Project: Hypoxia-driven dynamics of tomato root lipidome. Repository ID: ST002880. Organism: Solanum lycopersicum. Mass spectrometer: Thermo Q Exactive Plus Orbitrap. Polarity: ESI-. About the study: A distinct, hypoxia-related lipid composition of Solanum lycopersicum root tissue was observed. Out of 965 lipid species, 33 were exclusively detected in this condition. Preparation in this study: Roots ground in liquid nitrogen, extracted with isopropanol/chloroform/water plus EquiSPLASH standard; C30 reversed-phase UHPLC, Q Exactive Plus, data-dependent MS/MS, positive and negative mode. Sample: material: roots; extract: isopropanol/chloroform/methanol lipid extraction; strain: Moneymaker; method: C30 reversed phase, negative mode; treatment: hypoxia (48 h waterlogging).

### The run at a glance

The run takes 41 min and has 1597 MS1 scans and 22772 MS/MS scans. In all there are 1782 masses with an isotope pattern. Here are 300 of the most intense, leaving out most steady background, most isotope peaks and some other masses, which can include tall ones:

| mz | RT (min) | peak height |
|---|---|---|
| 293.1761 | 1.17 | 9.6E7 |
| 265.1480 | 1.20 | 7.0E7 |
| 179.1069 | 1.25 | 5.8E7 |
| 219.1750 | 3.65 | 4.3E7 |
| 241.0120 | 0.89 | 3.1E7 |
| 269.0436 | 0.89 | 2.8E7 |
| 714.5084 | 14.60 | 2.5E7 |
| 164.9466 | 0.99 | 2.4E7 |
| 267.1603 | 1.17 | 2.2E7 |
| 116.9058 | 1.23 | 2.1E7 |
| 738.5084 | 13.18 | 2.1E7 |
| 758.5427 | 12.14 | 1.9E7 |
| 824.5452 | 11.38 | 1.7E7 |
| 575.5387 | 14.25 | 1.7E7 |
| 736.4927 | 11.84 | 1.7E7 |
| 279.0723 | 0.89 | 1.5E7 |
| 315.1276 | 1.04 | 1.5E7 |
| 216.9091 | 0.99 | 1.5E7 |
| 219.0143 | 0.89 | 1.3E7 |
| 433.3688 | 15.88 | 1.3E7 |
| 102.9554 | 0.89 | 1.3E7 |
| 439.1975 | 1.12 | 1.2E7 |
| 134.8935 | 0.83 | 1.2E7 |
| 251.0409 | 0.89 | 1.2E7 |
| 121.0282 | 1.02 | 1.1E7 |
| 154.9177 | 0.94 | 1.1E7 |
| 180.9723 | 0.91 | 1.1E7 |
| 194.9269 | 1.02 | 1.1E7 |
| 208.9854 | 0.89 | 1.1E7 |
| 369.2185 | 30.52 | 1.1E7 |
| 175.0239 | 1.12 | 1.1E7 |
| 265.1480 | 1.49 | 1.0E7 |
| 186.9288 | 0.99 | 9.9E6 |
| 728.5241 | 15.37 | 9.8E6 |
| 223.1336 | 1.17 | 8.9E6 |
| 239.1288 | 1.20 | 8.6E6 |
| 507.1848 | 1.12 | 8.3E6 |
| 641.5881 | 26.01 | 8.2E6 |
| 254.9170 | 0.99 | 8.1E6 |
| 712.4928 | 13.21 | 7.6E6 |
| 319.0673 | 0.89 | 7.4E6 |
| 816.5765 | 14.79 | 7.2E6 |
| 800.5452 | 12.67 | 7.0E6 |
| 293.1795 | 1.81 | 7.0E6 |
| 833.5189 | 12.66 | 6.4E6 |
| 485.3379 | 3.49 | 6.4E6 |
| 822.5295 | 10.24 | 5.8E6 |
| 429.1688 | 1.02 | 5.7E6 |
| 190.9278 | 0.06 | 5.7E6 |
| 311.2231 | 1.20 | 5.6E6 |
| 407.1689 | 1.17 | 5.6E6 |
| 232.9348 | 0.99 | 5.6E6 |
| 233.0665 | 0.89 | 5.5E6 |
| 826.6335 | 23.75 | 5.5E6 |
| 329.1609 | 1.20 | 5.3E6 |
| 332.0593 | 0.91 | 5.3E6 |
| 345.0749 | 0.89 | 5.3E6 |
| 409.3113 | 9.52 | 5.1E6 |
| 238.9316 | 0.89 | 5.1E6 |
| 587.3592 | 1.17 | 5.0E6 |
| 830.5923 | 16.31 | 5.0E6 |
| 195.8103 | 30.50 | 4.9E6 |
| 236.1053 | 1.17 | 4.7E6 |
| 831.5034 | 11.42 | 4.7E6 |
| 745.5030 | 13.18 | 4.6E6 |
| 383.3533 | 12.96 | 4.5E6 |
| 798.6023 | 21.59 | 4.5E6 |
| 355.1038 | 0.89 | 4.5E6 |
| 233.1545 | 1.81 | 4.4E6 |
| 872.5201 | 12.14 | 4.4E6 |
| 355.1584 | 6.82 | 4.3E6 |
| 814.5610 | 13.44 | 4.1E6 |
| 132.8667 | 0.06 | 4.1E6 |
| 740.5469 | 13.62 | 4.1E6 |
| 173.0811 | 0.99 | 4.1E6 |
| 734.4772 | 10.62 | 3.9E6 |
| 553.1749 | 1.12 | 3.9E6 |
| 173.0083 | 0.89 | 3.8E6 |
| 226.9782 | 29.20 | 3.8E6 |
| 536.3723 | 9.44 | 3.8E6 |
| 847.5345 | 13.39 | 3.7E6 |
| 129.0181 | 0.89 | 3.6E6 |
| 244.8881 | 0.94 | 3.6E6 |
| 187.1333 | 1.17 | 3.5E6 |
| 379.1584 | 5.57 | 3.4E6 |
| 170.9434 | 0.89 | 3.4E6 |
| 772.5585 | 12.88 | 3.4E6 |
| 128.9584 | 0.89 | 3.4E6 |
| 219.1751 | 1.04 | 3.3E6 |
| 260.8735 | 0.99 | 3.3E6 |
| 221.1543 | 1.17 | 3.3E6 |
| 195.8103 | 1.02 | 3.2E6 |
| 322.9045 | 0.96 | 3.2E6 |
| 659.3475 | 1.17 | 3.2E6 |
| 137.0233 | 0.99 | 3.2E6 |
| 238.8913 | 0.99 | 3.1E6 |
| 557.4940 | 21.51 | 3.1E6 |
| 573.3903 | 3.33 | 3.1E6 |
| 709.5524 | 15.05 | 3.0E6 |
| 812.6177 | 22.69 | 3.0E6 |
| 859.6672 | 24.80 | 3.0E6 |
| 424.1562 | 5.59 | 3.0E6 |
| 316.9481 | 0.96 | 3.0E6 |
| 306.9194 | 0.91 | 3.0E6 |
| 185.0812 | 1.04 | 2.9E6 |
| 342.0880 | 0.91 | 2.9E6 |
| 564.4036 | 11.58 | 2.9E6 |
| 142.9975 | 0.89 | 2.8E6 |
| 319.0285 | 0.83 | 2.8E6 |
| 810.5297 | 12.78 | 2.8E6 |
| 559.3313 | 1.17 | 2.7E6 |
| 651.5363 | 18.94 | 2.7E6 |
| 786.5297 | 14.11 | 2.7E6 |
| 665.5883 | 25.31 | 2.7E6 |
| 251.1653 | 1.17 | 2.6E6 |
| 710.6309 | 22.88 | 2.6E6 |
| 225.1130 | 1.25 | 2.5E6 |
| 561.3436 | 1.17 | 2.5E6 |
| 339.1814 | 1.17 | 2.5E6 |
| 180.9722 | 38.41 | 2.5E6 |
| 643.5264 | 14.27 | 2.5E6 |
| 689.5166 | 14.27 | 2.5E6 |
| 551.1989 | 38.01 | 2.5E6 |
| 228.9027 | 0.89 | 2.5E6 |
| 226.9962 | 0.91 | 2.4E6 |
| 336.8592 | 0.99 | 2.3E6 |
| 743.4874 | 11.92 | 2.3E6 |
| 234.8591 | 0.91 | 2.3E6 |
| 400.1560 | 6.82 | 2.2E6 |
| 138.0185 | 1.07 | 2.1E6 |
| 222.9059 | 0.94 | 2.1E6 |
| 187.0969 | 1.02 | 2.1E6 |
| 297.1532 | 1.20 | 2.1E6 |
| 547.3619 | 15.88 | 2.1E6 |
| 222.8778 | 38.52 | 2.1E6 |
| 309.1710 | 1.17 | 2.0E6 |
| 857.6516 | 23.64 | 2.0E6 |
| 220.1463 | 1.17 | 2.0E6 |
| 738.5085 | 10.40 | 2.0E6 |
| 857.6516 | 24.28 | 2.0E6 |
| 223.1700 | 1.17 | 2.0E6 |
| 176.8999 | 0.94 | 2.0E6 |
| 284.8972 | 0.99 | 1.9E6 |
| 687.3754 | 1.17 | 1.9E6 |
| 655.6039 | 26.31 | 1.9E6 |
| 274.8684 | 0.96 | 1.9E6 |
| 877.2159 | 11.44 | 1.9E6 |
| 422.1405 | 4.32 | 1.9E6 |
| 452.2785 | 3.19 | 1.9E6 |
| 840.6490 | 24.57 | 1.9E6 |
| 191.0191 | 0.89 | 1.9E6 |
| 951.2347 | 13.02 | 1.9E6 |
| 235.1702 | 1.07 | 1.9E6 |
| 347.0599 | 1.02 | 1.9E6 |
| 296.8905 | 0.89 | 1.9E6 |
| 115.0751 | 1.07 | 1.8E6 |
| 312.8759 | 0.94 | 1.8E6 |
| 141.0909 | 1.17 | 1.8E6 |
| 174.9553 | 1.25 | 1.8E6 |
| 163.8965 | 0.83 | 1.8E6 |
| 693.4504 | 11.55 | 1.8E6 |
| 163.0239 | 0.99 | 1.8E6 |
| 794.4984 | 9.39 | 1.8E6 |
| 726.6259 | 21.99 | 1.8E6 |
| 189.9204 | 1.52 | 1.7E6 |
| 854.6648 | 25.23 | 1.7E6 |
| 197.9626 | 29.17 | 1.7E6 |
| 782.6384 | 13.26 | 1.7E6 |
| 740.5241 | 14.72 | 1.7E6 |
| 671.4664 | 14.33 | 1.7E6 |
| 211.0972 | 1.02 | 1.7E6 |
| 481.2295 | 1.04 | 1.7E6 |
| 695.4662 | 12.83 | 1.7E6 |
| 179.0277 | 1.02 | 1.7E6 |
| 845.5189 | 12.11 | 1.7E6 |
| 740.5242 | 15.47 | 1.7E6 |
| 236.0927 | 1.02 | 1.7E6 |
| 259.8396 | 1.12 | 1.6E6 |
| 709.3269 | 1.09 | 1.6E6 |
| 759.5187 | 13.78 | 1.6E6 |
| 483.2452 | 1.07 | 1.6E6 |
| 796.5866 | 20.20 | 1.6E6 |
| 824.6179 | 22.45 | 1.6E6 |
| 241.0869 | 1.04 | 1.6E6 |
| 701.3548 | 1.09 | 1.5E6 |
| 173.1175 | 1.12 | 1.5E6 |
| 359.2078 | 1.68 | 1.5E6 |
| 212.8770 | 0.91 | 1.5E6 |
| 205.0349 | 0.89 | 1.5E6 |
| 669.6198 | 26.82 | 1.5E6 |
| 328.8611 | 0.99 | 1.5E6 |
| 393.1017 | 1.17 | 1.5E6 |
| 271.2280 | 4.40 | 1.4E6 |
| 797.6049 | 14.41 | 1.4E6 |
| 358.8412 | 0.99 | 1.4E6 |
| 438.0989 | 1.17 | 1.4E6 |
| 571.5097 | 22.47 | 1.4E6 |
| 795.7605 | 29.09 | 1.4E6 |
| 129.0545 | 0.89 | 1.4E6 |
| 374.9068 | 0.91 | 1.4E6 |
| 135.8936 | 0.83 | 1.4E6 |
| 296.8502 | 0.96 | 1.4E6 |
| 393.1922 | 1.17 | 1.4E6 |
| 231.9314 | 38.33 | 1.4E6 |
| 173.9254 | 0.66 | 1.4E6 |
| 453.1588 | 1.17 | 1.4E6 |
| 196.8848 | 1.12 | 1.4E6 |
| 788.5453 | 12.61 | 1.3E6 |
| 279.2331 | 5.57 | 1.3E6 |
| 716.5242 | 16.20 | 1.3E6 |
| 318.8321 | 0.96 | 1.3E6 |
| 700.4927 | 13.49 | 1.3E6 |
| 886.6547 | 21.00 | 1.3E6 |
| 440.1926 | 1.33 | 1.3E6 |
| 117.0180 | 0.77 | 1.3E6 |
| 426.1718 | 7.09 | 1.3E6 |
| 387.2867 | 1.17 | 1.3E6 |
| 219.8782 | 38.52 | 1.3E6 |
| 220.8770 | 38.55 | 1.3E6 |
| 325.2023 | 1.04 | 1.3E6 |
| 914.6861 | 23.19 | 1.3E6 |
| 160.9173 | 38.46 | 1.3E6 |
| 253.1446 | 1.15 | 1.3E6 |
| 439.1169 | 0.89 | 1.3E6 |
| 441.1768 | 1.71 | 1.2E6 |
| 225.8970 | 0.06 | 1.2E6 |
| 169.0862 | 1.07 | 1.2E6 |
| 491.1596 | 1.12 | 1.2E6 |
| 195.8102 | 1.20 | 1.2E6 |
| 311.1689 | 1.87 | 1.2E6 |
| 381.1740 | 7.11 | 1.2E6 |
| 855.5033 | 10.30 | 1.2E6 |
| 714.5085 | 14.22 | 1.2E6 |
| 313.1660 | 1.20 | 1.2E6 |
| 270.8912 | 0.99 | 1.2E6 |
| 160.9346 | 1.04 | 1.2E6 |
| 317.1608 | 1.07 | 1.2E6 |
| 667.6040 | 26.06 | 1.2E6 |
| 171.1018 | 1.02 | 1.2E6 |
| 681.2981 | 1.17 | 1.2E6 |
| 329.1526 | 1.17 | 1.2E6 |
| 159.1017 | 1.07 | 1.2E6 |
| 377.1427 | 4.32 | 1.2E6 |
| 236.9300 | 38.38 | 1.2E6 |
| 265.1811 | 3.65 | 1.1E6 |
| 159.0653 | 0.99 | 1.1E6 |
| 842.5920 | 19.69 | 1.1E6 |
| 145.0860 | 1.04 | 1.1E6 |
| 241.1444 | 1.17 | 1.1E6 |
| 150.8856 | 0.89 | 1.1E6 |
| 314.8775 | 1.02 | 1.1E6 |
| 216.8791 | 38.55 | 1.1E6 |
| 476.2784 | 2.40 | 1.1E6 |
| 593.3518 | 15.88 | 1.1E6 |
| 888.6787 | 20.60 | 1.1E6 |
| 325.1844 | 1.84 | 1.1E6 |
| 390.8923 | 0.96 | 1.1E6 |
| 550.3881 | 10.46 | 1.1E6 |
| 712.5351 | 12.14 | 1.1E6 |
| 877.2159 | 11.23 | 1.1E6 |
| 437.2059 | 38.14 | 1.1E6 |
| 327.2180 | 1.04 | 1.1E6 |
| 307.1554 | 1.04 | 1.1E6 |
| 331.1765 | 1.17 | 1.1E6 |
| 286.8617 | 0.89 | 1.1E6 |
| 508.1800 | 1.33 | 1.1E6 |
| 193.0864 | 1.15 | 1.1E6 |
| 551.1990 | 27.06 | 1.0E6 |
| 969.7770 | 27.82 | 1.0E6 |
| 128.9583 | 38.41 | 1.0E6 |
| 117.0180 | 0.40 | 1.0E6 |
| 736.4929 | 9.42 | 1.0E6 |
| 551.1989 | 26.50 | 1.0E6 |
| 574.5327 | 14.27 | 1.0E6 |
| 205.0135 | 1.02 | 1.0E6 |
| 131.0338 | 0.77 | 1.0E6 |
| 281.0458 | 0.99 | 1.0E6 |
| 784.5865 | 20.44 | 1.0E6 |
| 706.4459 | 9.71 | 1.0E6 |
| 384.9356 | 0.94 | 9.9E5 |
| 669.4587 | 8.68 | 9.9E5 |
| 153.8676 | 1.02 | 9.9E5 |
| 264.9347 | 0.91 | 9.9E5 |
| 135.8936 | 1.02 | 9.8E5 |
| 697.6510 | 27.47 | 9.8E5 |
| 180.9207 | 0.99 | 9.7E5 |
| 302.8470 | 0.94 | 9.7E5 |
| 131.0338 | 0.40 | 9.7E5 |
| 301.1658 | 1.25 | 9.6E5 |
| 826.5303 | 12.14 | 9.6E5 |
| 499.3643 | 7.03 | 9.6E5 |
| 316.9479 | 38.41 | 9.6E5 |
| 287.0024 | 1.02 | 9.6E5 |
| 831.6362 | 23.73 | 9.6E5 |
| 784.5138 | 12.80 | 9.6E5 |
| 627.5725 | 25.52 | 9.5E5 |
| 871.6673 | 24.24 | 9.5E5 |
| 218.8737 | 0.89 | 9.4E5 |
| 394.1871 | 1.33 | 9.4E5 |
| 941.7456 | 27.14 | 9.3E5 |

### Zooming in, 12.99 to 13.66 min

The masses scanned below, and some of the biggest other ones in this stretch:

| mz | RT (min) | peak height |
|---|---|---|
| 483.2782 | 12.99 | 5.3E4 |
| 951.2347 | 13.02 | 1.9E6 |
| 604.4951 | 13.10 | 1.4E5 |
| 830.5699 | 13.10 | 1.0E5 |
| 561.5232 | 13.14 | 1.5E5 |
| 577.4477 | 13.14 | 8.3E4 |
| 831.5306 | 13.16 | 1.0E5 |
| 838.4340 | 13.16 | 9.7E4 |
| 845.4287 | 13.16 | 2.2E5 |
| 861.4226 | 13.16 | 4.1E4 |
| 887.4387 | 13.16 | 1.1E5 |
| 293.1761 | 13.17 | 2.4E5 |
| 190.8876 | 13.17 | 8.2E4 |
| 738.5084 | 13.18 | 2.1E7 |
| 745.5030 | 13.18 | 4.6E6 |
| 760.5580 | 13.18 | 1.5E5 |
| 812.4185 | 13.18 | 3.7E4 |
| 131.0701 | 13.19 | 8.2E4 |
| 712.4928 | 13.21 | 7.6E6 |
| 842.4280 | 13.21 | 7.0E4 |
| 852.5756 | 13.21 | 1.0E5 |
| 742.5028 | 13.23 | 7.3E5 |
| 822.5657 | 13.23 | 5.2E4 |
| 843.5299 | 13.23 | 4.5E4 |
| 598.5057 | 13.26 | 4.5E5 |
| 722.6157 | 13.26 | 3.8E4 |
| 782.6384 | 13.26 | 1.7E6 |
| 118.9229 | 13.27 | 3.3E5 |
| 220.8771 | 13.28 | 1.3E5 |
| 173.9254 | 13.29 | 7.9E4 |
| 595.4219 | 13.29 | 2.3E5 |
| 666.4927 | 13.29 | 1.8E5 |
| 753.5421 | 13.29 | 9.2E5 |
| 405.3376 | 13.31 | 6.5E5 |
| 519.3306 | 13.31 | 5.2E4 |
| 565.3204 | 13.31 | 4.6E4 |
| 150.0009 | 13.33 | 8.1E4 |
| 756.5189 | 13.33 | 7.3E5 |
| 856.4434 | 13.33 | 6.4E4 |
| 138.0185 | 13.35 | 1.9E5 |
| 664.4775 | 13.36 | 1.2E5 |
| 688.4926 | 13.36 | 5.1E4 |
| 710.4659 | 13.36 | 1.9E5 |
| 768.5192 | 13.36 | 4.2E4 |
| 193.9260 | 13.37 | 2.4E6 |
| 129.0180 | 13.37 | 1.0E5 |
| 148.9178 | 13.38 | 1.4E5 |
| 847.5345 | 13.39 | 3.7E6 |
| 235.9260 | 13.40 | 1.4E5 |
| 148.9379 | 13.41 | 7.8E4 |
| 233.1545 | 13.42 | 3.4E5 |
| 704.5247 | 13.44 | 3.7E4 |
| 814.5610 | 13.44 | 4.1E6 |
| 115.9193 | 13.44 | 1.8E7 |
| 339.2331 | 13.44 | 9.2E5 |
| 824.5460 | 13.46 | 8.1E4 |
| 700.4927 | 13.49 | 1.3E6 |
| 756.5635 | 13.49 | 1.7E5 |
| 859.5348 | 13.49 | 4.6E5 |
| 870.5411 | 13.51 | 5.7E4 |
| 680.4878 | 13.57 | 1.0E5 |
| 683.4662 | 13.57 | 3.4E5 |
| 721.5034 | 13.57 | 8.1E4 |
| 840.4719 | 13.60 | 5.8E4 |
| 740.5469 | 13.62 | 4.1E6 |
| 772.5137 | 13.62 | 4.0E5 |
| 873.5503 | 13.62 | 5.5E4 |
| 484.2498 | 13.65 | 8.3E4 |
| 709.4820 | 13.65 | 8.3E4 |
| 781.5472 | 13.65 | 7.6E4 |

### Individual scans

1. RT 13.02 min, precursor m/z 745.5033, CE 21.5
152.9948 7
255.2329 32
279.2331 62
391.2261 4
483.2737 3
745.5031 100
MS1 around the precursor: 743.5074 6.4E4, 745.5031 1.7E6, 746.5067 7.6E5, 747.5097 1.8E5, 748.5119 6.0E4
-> Lipid: PG 16:0_18:2 (C40H75O10P, [M-H]-).
Peak assignments:
- m/z 255.2329 C16H31O2-
- m/z 279.2331 C18H31O2-
- m/z 391.2261 C19H36O6P-
- m/z 483.2737 C22H44O9P-
- m/z 745.5031 C40H74O10P- precursor

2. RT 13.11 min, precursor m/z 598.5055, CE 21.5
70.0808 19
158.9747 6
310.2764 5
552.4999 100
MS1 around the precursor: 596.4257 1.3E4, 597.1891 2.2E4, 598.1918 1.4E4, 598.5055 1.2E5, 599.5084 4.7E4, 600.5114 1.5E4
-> Composition C35H68NO6-; not identified further. (p = 0.99). Class: Sphingolipids.
Peak assignments:
- m/z 552.4999 C34H66NO4- loss of CH2O2

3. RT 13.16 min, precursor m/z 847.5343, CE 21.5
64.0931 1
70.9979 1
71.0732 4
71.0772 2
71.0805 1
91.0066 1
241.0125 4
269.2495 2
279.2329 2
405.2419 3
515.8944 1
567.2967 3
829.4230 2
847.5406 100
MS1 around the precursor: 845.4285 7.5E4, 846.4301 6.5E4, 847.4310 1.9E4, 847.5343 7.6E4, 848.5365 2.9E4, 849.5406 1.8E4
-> Lipid: PI 17:0_18:2 (C44H81O13P, [M-H]-).
Peak assignments:
- m/z 241.0125 C6H10O8P-
- m/z 269.2495 C17H33O2-
- m/z 279.2329 C18H31O2-
- m/z 405.2419 C20H38O6P-
- m/z 847.5406 C44H80O13P- precursor

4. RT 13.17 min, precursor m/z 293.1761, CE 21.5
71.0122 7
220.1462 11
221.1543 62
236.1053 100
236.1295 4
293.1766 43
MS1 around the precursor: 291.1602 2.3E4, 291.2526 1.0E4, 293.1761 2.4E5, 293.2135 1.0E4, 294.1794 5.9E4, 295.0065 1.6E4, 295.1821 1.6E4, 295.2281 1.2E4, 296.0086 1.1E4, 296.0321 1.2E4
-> Composition C17H25O4-; not identified further. (p = 1.00).
Peak assignments:
- m/z 220.1462 C14H20O2-•
- m/z 221.1543 C14H21O2- loss of C3H4O2
- m/z 236.1053 C13H16O4-•
- m/z 293.1766 C17H25O4- precursor

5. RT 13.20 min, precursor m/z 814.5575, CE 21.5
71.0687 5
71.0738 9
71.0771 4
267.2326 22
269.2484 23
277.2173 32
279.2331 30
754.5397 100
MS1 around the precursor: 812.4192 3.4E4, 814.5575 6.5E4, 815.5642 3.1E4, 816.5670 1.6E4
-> Ion C44H81NO10P-, likely [M+HCOO]- of C43H80NO8P; structure open. (p = 0.96). Class: Glycerophospholipids.
Peak assignments:
- m/z 267.2326 C17H31O2-
- m/z 269.2484 C17H33O2-
- m/z 277.2173 C18H29O2-
- m/z 279.2331 C18H31O2-
- m/z 754.5397 C42H77NO8P- loss of C2H4O2

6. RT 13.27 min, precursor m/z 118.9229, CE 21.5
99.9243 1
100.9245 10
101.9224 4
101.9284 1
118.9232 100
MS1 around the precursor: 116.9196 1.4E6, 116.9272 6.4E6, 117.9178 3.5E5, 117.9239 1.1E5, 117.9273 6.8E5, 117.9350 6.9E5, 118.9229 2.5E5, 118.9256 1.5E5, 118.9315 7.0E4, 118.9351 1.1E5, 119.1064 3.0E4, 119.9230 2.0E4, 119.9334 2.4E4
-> Likely inorganic or metal-containing ion. (p = 0.80) The spectrum may be mixed.

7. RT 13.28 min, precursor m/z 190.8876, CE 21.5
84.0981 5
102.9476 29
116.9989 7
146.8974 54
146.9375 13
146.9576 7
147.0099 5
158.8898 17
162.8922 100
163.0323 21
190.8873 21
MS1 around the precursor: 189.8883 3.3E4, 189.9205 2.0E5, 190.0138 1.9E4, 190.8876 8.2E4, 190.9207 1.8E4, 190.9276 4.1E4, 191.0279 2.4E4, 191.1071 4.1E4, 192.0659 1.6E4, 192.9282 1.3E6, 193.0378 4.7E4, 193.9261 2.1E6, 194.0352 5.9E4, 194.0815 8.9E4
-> Likely inorganic or metal-containing ion. (p = 0.80) The spectrum may be mixed.

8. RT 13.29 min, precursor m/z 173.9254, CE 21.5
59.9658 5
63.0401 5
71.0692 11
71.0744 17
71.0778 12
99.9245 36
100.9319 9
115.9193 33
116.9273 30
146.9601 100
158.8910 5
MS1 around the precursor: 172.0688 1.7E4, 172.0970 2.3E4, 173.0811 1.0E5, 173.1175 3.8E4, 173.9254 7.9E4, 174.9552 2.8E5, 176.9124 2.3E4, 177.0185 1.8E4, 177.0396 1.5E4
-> Likely inorganic or metal-containing ion. (p = 0.80)

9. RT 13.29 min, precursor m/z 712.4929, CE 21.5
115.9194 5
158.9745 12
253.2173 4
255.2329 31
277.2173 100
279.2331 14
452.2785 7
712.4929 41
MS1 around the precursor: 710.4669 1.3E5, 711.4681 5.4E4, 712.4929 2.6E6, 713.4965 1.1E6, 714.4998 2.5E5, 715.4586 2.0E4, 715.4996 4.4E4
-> [M-H]- of PE 16:0_18:3, C39H72NO8P (rule-based lipid annotation). Double-bond positions are not determined.
Peak assignments:
- m/z 253.2173 C16H29O2-
- m/z 255.2329 C16H31O2-
- m/z 277.2173 C18H29O2-
- m/z 279.2331 C18H31O2-
- m/z 452.2785 C21H43NO7P-
- m/z 712.4929 C39H71NO8P- precursor

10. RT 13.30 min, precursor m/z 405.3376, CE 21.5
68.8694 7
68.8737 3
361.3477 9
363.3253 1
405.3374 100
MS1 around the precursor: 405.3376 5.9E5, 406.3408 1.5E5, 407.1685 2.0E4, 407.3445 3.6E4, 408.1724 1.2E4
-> Ion C26H45O3-, likely [M-H]- of C26H46O3; structure open.

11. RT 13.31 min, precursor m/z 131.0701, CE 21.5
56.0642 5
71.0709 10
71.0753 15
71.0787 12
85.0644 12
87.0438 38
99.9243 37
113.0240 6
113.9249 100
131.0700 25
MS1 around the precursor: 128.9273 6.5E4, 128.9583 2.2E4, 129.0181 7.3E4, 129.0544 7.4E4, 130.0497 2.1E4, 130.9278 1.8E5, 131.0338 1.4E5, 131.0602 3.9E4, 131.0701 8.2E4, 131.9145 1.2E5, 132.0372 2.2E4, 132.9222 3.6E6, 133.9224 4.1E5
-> Formula: undetermined. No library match. The spectrum may be mixed.

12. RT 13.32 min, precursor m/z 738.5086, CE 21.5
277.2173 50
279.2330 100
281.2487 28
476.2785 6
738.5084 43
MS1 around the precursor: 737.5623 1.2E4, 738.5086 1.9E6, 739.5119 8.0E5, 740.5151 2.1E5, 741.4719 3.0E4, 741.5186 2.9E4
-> [M-H]- of PE 18:2_18:2, C41H74NO8P (rule-based lipid annotation).
Peak assignments:
- m/z 277.2173 C18H29O2-
- m/z 279.2330 C18H31O2-
- m/z 281.2487 C18H33O2-
- m/z 476.2785 C23H43NO7P-
- m/z 738.5084 C41H73NO8P- precursor

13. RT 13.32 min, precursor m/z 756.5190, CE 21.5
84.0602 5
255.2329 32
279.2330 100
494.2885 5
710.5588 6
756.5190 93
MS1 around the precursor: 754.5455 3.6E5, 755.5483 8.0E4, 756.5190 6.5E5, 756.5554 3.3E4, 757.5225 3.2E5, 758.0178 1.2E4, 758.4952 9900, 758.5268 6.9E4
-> Ion C41H75NO9P-, likely [M-H]- of C41H76NO9P; structure open. (p = 0.83). Class: Glycerophospholipids.
Peak assignments:
- m/z 255.2329 C16H31O2-
- m/z 279.2330 C18H31O2-
- m/z 494.2885 C23H45NO8P-
- m/z 756.5190 C41H75NO9P- precursor
Chance of each structure for C41H76NO9P [M-H]-:
- 5% CCCCCC=CCC=CCCCCCCCC(=O)OC(COC(=O)CCCCCCCCCCCCCCC)COP(=O)(O)OCCNC(C)=O (in silico)
- 4% CCCCCCC=CC=CCCCCCCCC(=O)OCC(COP(=O)(O)OCCNC(=O)CCCCCCCCCCCCCCC)OC(C)=O
- 3% CCCCCC=CCC=CCCCCCCCC(=O)OCC(COP(=O)(O)OCCNC(C)=O)OC(=O)CCCCCCCCCCCCCCC (in silico)
- 3% CCCCCC=CCC=CCCCCCCCC(=O)OC(COC(C)=O)COP(=O)(O)OCCNC(=O)CCCCCCCCCCCCCCC
- 85% not listed

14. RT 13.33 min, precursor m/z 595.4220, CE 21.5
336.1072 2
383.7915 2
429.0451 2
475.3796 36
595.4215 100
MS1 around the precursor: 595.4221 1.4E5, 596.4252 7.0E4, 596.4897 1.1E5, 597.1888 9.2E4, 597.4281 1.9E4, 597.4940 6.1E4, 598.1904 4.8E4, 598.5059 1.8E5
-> Tentative composition C34H59O8-. (p = 0.71).
Peak assignments:
- m/z 475.3796 C30H51O4-
- m/z 595.4215 C34H59O8- precursor

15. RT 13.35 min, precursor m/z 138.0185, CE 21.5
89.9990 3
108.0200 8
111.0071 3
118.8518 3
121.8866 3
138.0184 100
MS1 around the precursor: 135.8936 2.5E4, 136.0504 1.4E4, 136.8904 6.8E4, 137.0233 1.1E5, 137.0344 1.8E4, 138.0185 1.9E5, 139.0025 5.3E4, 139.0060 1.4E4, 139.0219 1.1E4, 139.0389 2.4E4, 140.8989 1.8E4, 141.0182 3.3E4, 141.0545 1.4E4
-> Likely inorganic or metal-containing ion. A better scan would help confirm this. (p = 0.78)

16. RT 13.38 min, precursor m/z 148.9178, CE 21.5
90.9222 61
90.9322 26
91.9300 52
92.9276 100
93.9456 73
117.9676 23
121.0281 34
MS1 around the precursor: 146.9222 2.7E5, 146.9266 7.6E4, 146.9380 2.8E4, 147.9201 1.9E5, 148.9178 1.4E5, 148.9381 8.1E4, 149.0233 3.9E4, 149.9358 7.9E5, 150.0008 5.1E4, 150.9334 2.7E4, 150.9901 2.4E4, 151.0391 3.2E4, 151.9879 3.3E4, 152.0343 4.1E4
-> Likely inorganic or metal-containing ion. (p = 0.80)

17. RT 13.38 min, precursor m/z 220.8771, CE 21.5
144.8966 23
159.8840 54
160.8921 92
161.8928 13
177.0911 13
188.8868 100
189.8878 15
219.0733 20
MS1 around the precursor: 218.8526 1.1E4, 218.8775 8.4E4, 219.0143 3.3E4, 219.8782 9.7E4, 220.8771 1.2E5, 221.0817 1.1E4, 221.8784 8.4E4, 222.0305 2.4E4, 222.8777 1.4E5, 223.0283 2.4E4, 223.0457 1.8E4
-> Likely inorganic or metal-containing ion. (p = 0.80)

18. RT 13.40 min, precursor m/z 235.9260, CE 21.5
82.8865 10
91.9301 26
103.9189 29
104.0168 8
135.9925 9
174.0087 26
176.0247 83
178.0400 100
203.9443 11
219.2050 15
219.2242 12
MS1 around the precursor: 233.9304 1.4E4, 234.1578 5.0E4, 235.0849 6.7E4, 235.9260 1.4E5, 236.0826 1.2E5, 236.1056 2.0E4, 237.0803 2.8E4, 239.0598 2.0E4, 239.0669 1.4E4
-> Likely inorganic or metal-containing ion. A better scan would help confirm this. (p = 0.78) The spectrum may be mixed.

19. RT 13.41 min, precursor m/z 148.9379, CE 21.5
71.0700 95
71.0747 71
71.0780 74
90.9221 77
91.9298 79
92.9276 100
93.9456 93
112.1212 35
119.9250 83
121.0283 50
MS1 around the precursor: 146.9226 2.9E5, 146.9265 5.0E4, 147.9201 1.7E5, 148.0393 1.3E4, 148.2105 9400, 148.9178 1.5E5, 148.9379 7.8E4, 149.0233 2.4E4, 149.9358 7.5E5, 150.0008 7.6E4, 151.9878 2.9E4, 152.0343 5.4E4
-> Likely inorganic or metal-containing ion. (p = 0.80) The spectrum may be mixed.

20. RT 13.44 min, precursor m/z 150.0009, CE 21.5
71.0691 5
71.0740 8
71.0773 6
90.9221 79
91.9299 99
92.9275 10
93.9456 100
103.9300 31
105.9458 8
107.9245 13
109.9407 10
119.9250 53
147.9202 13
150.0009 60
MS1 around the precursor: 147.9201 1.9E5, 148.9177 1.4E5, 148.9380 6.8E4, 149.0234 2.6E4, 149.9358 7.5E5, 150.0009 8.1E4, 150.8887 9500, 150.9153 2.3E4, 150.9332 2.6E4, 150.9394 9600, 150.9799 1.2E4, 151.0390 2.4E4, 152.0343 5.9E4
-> Likely inorganic or metal-containing ion. (p = 0.80) The spectrum may be mixed.

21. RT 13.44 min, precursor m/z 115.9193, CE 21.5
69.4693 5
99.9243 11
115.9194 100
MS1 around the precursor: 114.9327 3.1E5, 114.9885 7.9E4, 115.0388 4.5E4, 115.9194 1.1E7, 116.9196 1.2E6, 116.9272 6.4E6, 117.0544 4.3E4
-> Likely inorganic or metal-containing ion. A better scan would help confirm this. (p = 0.78)

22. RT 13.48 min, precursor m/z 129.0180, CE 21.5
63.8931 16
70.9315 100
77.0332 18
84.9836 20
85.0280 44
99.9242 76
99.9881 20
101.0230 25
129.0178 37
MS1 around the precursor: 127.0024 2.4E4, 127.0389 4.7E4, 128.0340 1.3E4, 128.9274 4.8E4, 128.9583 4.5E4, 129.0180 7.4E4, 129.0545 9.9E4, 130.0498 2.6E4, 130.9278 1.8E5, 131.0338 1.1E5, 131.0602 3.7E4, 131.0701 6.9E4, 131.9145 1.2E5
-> Likely inorganic or metal-containing ion. (p = 0.80) The spectrum may be mixed.

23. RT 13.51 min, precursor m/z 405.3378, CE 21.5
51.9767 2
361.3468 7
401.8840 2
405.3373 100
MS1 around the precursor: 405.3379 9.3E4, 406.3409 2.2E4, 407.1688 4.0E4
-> Composition C26H45O3-; not identified further. (p = 0.97).
Peak assignments:
- m/z 361.3468 C25H45O- loss of CO2
- m/z 405.3373 C26H45O3- precursor

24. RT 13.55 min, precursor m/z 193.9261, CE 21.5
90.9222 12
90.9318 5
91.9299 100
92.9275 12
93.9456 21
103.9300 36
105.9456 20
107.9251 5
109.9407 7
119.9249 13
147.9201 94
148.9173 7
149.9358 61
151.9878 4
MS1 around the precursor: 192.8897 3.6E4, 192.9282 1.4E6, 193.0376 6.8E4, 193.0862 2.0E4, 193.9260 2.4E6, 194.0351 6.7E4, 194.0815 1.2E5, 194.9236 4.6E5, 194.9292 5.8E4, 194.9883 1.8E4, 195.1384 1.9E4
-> Likely inorganic or metal-containing ion. (p = 0.80)

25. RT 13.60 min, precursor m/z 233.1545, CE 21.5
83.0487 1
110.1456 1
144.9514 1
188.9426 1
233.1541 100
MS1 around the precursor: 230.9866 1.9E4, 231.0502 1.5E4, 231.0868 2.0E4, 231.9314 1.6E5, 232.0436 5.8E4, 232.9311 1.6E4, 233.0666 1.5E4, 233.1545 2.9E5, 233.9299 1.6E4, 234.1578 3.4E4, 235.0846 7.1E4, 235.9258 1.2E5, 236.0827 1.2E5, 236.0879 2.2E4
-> Tentative composition C15H21O2-. A better scan would help confirm this.

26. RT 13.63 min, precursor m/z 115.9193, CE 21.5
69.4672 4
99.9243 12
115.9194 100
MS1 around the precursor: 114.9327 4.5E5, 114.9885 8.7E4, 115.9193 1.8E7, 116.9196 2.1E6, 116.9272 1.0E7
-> Likely inorganic or metal-containing ion. A better scan would help confirm this. (p = 0.78)

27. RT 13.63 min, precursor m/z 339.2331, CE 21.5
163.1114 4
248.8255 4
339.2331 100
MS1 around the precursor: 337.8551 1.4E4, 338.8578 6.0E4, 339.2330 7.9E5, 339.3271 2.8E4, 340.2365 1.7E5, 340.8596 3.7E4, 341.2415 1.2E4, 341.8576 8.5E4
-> Composition C23H31O2-; not identified further.

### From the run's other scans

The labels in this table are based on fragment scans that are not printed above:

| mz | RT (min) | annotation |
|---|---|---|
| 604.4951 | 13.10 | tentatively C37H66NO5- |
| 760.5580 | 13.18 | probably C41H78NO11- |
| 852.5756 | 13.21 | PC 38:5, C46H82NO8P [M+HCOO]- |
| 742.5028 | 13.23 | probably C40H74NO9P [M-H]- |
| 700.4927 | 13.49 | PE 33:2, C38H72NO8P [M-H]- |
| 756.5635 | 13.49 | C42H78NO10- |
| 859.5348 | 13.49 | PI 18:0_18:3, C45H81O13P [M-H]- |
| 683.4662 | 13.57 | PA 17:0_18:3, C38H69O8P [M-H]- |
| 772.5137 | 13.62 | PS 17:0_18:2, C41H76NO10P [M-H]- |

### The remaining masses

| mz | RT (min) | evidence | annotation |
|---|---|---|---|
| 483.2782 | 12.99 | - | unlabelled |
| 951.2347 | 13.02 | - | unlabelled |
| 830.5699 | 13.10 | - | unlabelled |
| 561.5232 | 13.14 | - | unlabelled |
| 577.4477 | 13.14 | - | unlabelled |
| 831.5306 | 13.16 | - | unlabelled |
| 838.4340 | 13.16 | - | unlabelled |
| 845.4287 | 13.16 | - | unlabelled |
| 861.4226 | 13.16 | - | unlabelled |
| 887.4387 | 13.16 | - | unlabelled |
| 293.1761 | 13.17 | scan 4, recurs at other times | C17H25O4- (perhaps background, or a peak's tail) |
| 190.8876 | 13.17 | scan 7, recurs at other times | probably an inorganic or metal-containing ion (perhaps background, or a peak's tail) |
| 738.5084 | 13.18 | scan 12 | PE 18:2_18:2, C41H74NO8P [M-H]- |
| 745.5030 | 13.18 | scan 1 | PG 16:0_18:2 or its isomer BMP, C40H75O10P [M-H]- |
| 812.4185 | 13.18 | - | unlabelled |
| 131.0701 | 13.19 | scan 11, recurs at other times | unlabelled (perhaps background, or a peak's tail) |
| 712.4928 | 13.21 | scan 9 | PE 16:0_18:3, C39H72NO8P [M-H]- |
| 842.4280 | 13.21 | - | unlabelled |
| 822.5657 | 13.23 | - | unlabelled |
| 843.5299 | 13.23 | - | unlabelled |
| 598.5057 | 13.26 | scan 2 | C35H68NO6- |
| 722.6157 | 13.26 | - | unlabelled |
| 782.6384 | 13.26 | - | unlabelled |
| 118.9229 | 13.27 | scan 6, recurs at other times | probably an inorganic or metal-containing ion (perhaps background, or a peak's tail) |
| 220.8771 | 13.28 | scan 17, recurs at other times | probably an inorganic or metal-containing ion (perhaps background, or a peak's tail) |
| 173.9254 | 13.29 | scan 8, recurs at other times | probably an inorganic or metal-containing ion (perhaps background, or a peak's tail) |
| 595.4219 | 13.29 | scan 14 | tentatively C34H59O8- |
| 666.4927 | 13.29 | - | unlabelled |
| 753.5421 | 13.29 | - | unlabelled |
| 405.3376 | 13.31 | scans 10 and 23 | probably C26H46O3 [M-H]- |
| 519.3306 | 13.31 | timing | probably [M+CF3COO]- of the molecule that gives 405.3376 (C26H46O3) |
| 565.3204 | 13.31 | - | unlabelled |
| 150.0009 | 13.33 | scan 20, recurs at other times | probably an inorganic or metal-containing ion (perhaps background, or a peak's tail) |
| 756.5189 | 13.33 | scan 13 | probably C41H76NO9P [M-H]- |
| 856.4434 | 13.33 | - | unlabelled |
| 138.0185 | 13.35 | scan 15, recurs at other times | probably an inorganic or metal-containing ion (perhaps background, or a peak's tail) |
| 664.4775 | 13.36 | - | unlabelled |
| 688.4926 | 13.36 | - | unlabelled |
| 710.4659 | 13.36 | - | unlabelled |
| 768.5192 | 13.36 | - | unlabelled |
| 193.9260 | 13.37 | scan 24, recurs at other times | probably an inorganic or metal-containing ion (perhaps background, or a peak's tail) |
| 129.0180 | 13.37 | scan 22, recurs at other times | probably an inorganic or metal-containing ion (perhaps background, or a peak's tail) |
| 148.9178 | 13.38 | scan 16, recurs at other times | probably an inorganic or metal-containing ion (perhaps background, or a peak's tail) |
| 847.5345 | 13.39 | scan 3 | PI 17:0_18:2, C44H81O13P [M-H]- |
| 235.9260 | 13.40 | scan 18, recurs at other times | probably an inorganic or metal-containing ion (perhaps background, or a peak's tail) |
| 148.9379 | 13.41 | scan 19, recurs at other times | probably an inorganic or metal-containing ion (perhaps background, or a peak's tail) |
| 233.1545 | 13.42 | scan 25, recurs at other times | tentatively C15H21O2- (perhaps background, or a peak's tail) |
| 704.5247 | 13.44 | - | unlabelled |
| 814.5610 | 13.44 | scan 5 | probably C43H80NO8P [M+HCOO]- |
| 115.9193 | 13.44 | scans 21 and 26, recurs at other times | probably an inorganic or metal-containing ion (perhaps background, or a peak's tail) |
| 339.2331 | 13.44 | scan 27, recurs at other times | probably C23H31O2- (perhaps background, or a peak's tail) |
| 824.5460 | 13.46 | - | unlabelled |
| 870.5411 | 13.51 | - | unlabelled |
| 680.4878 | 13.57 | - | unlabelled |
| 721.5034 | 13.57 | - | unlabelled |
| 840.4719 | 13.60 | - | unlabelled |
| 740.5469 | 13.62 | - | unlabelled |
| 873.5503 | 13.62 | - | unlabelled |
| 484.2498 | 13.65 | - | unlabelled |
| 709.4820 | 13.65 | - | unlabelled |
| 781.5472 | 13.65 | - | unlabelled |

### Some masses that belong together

- At 13.31 min, 2 masses probably come from one molecule, C26H46O3: 405.3376 [M-H]- and 519.3306 [M+CF3COO]-.